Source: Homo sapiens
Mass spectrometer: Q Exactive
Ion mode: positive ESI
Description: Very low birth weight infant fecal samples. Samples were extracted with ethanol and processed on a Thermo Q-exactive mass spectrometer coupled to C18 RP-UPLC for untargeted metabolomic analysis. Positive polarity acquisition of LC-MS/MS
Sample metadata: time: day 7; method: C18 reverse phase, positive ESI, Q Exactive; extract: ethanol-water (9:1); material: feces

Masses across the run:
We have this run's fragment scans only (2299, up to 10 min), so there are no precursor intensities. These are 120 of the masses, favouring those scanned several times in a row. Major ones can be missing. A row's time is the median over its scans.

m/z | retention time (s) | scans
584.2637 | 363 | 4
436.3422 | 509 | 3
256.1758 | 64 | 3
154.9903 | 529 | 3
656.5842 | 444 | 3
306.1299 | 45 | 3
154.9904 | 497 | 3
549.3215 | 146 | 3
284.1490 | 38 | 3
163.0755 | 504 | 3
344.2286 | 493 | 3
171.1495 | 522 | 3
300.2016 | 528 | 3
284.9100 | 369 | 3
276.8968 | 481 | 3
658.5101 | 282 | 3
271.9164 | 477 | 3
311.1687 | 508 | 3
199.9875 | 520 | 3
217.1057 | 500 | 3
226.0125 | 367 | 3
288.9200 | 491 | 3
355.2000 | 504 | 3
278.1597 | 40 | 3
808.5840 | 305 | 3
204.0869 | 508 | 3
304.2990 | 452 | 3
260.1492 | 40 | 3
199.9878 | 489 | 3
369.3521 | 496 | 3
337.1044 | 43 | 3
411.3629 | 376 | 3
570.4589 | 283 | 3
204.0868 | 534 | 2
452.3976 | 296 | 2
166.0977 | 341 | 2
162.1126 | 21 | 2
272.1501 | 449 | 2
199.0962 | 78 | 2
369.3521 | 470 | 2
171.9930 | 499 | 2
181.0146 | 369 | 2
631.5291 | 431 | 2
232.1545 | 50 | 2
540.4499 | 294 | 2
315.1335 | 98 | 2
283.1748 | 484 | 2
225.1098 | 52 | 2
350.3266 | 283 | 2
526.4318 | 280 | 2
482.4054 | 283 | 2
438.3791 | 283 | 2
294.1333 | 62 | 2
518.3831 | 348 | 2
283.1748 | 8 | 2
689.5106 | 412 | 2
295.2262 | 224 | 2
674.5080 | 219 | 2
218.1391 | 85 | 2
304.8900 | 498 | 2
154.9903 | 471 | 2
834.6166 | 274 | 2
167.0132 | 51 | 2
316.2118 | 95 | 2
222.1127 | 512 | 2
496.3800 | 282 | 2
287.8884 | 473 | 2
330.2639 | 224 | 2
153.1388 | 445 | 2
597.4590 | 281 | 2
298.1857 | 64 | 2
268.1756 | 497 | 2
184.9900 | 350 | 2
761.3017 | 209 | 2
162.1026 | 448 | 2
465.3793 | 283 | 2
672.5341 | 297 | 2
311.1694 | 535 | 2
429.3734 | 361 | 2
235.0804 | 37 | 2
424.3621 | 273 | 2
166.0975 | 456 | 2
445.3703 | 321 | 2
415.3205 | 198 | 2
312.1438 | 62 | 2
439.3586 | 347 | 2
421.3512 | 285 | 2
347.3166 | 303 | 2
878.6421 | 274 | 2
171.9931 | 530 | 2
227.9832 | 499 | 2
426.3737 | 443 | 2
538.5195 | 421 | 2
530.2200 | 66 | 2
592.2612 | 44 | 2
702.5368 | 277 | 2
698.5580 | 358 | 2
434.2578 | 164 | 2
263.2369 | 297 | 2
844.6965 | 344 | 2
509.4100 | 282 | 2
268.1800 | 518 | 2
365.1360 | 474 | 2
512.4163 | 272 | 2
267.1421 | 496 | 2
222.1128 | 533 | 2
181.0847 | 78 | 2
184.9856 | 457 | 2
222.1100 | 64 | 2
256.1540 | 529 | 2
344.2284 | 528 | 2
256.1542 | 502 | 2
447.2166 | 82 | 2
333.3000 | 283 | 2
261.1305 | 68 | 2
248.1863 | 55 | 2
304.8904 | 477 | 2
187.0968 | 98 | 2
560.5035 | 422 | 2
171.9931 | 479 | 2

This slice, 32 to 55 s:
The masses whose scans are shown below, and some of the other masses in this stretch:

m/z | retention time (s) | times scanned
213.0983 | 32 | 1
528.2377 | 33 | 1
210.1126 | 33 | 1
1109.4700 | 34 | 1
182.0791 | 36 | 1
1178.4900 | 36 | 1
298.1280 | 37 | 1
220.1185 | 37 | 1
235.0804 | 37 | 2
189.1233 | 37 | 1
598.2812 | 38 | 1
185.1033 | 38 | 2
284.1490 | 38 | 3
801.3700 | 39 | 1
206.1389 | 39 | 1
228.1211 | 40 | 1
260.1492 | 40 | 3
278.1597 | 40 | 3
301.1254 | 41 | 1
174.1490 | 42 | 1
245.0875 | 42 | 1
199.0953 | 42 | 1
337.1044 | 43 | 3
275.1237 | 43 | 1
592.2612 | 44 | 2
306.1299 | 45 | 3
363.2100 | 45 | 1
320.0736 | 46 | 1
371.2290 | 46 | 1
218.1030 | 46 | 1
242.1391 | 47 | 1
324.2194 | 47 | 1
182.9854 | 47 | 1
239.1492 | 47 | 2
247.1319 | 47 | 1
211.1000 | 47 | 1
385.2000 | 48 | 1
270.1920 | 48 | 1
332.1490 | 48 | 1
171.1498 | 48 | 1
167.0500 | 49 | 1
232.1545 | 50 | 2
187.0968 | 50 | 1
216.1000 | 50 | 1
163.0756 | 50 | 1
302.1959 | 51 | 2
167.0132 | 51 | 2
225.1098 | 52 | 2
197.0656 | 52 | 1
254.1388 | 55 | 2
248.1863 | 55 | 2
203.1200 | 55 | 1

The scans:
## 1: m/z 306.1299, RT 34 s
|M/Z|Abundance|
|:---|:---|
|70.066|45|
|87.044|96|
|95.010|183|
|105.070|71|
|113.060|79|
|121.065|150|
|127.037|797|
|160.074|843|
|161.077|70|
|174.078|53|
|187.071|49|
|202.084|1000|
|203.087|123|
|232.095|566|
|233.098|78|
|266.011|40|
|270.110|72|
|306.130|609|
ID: Tentative composition C14H21NNaO5+.
Assigned peaks: 306.130 C14H21NNaO5+ precursor; 232.095 C11H15NNaO3+; 202.084 C10H13NNaO2+; 160.074 C8H11NNaO+; 127.037 C4H8NaO3+; 121.065 C8H9O+; 113.060 C6H9O2+; 105.070 C8H9+; 95.010 C3H4NaO2+; 87.044 C4H7O2+; 70.066 C4H8N+

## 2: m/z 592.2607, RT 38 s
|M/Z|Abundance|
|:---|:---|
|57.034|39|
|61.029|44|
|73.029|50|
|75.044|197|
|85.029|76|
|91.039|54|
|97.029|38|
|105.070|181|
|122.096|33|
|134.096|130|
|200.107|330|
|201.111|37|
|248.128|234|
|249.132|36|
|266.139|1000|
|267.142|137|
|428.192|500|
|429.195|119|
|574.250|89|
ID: Likely formula C26H41NO14 ([M+H]+, ion C26H42NO14+).
Assigned peaks: 574.250 C26H40NO13+; 428.192 C20H30NO9+; 266.139 C14H20NO4+; 248.128 C14H18NO3+; 200.107 C13H14NO+; 134.096 C9H12N+; 105.070 C8H9+; 91.039 C3H7O3+; 85.029 C4H5O2+; 75.044 C3H7O2+; 73.029 C3H5O2+; 61.029 C2H5O2+

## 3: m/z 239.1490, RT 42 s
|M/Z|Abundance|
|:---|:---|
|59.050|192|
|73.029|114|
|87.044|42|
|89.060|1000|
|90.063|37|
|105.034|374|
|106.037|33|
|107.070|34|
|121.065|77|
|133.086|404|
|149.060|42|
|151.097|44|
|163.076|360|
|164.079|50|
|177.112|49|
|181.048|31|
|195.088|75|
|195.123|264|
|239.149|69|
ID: Likely pentaethylene glycol, OCCOCCOCCOCCOCCO or a close isomer (C10H22O6, [M+H]+). Class: Organooxygen compounds.
Assigned peaks: 239.149 C10H23O6+ precursor; 195.123 C8H19O5+; 195.088 C7H15O6+; 177.112 C8H17O4+; 151.097 C6H15O4+; 133.086 C6H13O3+; 121.065 C8H9O+; 105.034 C7H5O+; 89.060 C4H9O2+; 87.044 C4H7O2+; 73.029 C3H5O2+; 59.050 C3H7O+
Structure candidates for C10H22O6 [M+H]+, most likely first: pentaethylene glycol, OCCOCCOCCOCCOCCO 0.45; none of these 0.55

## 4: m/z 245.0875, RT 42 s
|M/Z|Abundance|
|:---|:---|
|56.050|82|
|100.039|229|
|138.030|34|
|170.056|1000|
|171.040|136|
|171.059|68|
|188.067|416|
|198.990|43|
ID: Likely formula C8H12N4O5 ([M+H]+, ion C8H13N4O5+). Class: Carboxylic acids and derivatives.
Assigned peaks: 188.067 C6H10N3O4+; 171.040 C6H7N2O4+; 170.056 C6H8N3O3+; 100.039 C4H6NO2+; 56.050 C3H6N+

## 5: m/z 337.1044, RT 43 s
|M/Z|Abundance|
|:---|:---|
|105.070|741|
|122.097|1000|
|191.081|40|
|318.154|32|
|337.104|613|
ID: Tentative composition C18H18NaO5+. A better scan would help confirm this.

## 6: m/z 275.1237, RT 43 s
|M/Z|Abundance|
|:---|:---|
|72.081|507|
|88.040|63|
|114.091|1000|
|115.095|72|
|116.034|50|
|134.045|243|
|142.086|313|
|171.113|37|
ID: Likely formula C11H18N2O6 ([M+H]+, ion C11H19N2O6+). Class: Carboxylic acids and derivatives.
Assigned peaks: 142.086 C7H12NO2+; 134.045 C4H8NO4+; 116.034 C4H6NO3+; 114.091 C6H12NO+; 88.040 C3H6NO2+; 72.081 C4H10N+

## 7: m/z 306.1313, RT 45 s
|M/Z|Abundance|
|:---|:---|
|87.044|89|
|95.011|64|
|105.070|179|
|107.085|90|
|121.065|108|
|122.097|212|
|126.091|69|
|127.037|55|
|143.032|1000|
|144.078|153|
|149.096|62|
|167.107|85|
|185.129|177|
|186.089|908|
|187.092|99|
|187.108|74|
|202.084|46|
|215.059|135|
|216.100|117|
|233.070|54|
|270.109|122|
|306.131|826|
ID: Likely formula C14H21NO5 ([M+Na]+, ion C14H21NNaO5+).
Assigned peaks: 306.131 C14H21NNaO5+ precursor; 216.100 C11H15NNaO2+; 202.084 C10H13NNaO2+; 186.089 C10H13NNaO+; 167.107 C10H15O2+; 149.096 C10H13O+; 144.078 C8H11NNa+; 143.032 C4H8NaO4+; 127.037 C4H8NaO3+; 126.091 C7H12NO+; 122.097 C8H12N+; 121.065 C8H9O+; 107.085 C8H11+; 105.070 C8H9+; 95.011 C3H4NaO2+; 87.044 C4H7O2+
Structure candidates for C14H21NO5 [M+Na]+, most likely first: 3,4,5,6-tetrahydroxy-2-(2-phenylethylamino)hexanal, O=CC(NCCc1ccccc1)C(O)C(O)C(O)CO 0.15; none of these 0.85

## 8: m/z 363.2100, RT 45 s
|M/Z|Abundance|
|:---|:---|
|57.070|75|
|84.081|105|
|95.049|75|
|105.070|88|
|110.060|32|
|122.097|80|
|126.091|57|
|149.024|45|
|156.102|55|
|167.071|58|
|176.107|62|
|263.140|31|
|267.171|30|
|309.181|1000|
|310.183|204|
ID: Small ions: 122.097 C8H12N+, 105.070 C8H9+, 84.081 C5H10N+, 57.070 C4H9+. Formula: undetermined. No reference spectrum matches.

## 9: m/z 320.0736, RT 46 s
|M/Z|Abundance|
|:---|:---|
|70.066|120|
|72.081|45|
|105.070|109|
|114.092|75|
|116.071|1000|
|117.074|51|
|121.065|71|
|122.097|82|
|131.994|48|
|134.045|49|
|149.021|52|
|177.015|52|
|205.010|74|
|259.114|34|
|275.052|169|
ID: Likely formula C11H17N3O4S2 ([M+H]+, ion C11H18N3O4S2+). Class: Carboxylic acids and derivatives.
Assigned peaks: 275.052 C10H15N2O3S2+; 205.010 C6H9N2O2S2+; 177.015 C5H9N2OS2+; 149.021 C4H9N2S2+; 134.045 C4H8NO4+; 131.994 C4H6NS2+; 122.097 C8H12N+; 121.065 C8H9O+; 116.071 C5H10NO2+; 114.092 C6H12NO+; 105.070 C8H9+; 72.081 C4H10N+; 70.066 C4H8N+
Structure candidates for C11H17N3O4S2 [M+H]+, most likely first: NC1CSSCC(C(=O)N2CCCC2C(=O)O)NC1=O (in silico) 0.13; none of these 0.87

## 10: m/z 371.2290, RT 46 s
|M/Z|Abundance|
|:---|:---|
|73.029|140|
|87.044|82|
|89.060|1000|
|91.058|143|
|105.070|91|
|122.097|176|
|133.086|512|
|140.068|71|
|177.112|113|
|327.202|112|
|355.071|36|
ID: Tentatively Octaethylene glycol, OCCOCCOCCOCCOCCOCCOCCOCCO (C16H34O9, [M+H]+).
Assigned peaks: 327.202 C14H31O8+; 177.112 C8H17O4+; 133.086 C6H13O3+; 105.070 C8H9+; 89.060 C4H9O2+; 87.044 C4H7O2+; 73.029 C3H5O2+
Structure candidates for C16H34O9 [M+H]+, most likely first: Octaethylene glycol, OCCOCCOCCOCCOCCOCCOCCOCCO 0.64; none of these 0.36

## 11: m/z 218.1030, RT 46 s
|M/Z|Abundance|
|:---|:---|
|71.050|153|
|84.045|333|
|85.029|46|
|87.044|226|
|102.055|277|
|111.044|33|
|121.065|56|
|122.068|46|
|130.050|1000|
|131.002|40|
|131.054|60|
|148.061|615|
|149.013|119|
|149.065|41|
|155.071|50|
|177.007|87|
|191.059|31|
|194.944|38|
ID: Likely formula C9H15NO5 ([M+H]+, ion C9H16NO5+). Class: Carboxylic acids and derivatives.
Assigned peaks: 155.071 C8H11O3+; 148.061 C5H10NO4+; 130.050 C5H8NO3+; 121.065 C8H9O+; 102.055 C4H8NO2+; 87.044 C4H7O2+; 85.029 C4H5O2+; 84.045 C4H6NO+; 71.050 C4H7O+
Structure candidates for C9H15NO5 [M+H]+, most likely first: 2-(butanoylamino)pentanedioic acid, CCCC(=O)NC(CCC(=O)O)C(=O)O 0.42; none of these 0.58

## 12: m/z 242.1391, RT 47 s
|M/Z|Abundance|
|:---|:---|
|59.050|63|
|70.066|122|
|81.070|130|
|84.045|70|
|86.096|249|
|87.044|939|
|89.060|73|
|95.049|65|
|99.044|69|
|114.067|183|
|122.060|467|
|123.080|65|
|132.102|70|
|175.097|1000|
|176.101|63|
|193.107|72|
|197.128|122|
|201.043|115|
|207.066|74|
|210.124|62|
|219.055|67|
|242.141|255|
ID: Tentative composition C12H20NO4+.
Assigned peaks: 242.141 C12H20NO4+ precursor; 175.097 C8H15O4+; 132.102 C6H14NO2+; 123.080 C8H11O+; 122.060 C7H8NO+; 99.044 C5H7O2+; 95.049 C6H7O+; 89.060 C4H9O2+; 87.044 C4H7O2+; 86.096 C5H12N+; 84.045 C4H6NO+; 81.070 C6H9+; 70.066 C4H8N+; 59.050 C3H7O+

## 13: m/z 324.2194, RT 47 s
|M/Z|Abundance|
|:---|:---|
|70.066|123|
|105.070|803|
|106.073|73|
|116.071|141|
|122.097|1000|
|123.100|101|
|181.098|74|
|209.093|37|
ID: Small ions: 122.097 C8H12N+, 116.071 C5H10NO2+, 105.070 C8H9+, 70.066 C4H8N+. Formula: undetermined. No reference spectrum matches.

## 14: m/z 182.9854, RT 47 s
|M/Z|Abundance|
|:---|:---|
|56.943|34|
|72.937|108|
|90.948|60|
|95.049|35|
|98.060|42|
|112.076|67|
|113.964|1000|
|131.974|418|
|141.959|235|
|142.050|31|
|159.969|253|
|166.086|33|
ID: Reads as inorganic or metal-containing ion.

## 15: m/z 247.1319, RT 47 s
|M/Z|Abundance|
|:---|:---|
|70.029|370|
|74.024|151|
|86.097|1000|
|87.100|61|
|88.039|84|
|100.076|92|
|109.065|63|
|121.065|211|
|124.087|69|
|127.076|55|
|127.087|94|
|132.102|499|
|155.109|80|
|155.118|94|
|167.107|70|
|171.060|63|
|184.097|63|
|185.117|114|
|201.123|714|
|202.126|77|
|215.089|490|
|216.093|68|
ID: Small ions: 127.076 C7H11O2+, 86.097 C5H12N+, 70.029 C3H4NO+. Formula: undetermined. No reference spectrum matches.

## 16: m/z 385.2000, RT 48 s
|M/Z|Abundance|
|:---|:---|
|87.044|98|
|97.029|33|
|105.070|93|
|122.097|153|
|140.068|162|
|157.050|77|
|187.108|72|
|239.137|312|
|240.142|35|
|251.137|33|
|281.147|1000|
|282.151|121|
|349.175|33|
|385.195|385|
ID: Small ions: 122.097 C8H12N+, 105.070 C8H9+, 87.044 C4H7O2+. Formula: undetermined. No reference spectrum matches.

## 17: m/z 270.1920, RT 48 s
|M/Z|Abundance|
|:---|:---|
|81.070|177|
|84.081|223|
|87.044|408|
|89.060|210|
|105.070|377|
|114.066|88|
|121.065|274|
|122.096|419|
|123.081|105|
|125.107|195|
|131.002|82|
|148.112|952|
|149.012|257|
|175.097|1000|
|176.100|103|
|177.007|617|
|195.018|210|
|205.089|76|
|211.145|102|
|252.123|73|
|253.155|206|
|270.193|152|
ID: Likely formula C12H23N5O2 ([M+H]+, ion C12H24N5O2+). A better scan would help confirm this.
Assigned peaks: 270.193 C12H24N5O2+ precursor; 211.145 C11H19N2O2+; 175.097 C9H11N4+; 148.112 C10H14N+; 125.107 C7H13N2+; 123.081 C8H11O+; 122.096 C8H12N+; 121.065 C8H9O+; 114.066 C4H8N3O+; 105.070 C8H9+; 87.044 C4H7O2+; 84.081 C5H10N+; 81.070 C6H9+
Structure candidates for C12H23N5O2 [M+H]+, most likely first: cyclo(L-Leu-Arg), CC(C)CC1NC(=O)C(CCCNC(=N)N)NC1=O 0.23; CCC(C)C1NC(=O)C(CCCNC(=N)N)NC1=O (in silico) 0.05; none of these 0.72

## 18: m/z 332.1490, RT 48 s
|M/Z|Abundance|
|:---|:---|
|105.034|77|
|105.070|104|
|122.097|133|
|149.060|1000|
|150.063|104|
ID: Tentatively Diethylene glycol dibenzoate, O=C(OCCOCCOC(=O)c1ccccc1)c1ccccc1 (C18H18O5, [M+NH4]+). Class: Benzene and substituted derivatives.
Assigned peaks: 149.060 C9H9O2+; 105.070 C8H9+; 105.034 C7H5O+
Structure candidates for C18H18O5 [M+NH4]+, most likely first: Diethylene glycol dibenzoate, O=C(OCCOCCOC(=O)c1ccccc1)c1ccccc1 0.69; none of these 0.31

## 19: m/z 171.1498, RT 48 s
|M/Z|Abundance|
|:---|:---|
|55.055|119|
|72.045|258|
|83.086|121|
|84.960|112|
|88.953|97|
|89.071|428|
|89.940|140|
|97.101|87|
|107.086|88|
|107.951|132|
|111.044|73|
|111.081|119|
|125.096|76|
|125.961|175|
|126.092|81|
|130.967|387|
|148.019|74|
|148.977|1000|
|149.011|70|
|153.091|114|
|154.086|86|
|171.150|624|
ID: Tentative composition C9H19N2O+. Some main peaks are unassigned, so the spectrum may be mixed.

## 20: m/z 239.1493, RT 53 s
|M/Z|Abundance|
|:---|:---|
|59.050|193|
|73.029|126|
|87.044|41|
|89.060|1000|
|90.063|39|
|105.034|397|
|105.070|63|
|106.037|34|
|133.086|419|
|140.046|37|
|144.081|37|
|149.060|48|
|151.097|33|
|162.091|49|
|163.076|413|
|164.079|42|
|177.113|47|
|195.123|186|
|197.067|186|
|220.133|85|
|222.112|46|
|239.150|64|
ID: Likely pentaethylene glycol, OCCOCCOCCOCCOCCO or a close isomer (C10H22O6, [M+H]+). Class: Organooxygen compounds.
Assigned peaks: 239.150 C10H23O6+ precursor; 195.123 C8H19O5+; 177.113 C8H17O4+; 133.086 C6H13O3+; 105.070 C8H9+; 105.034 C7H5O+; 89.060 C4H9O2+; 87.044 C4H7O2+; 73.029 C3H5O2+; 59.050 C3H7O+
Structure candidates for C10H22O6 [M+H]+, most likely first: pentaethylene glycol, OCCOCCOCCOCCOCCO 0.45; none of these 0.55

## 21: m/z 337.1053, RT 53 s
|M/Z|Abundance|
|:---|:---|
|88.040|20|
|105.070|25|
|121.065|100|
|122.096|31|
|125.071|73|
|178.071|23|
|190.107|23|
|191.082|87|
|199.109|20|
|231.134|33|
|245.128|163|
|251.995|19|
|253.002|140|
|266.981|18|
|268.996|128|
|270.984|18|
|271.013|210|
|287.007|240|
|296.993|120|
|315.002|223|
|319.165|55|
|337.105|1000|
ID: Tentative composition C18H18NaO5+. A better scan would help confirm this.

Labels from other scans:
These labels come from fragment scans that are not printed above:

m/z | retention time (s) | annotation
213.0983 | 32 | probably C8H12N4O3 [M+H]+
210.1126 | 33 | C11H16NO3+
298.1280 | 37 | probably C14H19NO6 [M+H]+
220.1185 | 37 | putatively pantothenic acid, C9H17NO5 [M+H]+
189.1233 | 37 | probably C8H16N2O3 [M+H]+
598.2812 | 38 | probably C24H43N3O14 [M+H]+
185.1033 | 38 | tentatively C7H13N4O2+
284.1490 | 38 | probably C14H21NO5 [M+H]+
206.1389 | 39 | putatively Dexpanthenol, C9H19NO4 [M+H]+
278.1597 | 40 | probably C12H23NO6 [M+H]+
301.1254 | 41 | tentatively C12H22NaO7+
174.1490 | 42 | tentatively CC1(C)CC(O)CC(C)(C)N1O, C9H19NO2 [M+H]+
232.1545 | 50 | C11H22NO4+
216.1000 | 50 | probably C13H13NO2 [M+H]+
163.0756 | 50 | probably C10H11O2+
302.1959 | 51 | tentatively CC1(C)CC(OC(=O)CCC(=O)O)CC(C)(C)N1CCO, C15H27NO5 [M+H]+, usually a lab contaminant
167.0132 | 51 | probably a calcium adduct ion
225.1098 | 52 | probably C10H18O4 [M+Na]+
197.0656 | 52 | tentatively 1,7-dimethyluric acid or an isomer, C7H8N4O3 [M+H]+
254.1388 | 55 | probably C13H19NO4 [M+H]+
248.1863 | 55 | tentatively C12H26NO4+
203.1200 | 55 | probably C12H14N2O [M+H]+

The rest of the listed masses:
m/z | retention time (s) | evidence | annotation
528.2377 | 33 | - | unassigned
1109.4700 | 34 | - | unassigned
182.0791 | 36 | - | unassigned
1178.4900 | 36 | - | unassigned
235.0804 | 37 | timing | probably [M+Na]+ of the molecule that gives 213.0983 (C8H12N4O3)
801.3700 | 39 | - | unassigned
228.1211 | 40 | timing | probably [M+Na]+ of the molecule that gives 206.1389 (putatively Dexpanthenol)
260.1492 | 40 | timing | probably [M+H-H2O]+ of the molecule that gives 278.1597 (C12H23NO6)
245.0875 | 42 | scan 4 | probably C8H12N4O5 [M+H]+
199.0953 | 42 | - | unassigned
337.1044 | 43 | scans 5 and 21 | tentatively C18H18NaO5+
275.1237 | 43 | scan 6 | probably C11H18N2O6 [M+H]+
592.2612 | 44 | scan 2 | probably C26H41NO14 [M+H]+
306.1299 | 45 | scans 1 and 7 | probably C14H21NO5 [M+Na]+
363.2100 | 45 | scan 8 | unassigned
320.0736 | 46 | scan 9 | probably C11H17N3O4S2 [M+H]+
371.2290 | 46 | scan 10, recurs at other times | tentatively Octaethylene glycol, C16H34O9 [M+H]+, usually a lab contaminant (perhaps background, or a peak's tail)
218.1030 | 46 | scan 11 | probably C9H15NO5 [M+H]+
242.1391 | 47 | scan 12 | tentatively C12H20NO4+
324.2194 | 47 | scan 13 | unassigned
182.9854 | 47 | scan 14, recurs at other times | probably an inorganic or metal-containing ion (perhaps background, or a peak's tail)
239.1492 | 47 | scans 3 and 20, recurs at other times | likely pentaethylene glycol or an isomer, C10H22O6 [M+H]+, usually a lab contaminant (perhaps background, or a peak's tail)
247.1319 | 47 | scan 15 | unassigned
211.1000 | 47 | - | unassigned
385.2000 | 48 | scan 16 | unassigned
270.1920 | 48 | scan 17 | probably C12H23N5O2 [M+H]+
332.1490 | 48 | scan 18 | tentatively Diethylene glycol dibenzoate, C18H18O5 [M+NH4]+, usually a lab contaminant
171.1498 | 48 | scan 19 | tentatively C9H19N2O+ (the spectrum may be mixed)
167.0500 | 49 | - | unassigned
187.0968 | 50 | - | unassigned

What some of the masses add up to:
- At 32 s, 2 masses probably come from one molecule, C8H12N4O3: 213.0983 [M+H]+ and 235.0804 [M+Na]+.
- At 39 s, 2 masses probably come from one molecule, putatively Dexpanthenol (C9H19NO4): 206.1389 [M+H]+ and 228.1211 [M+Na]+.
- At 40 s, 2 masses probably come from one molecule, C12H23NO6: 278.1597 [M+H]+ and 260.1492 [M+H-H2O]+.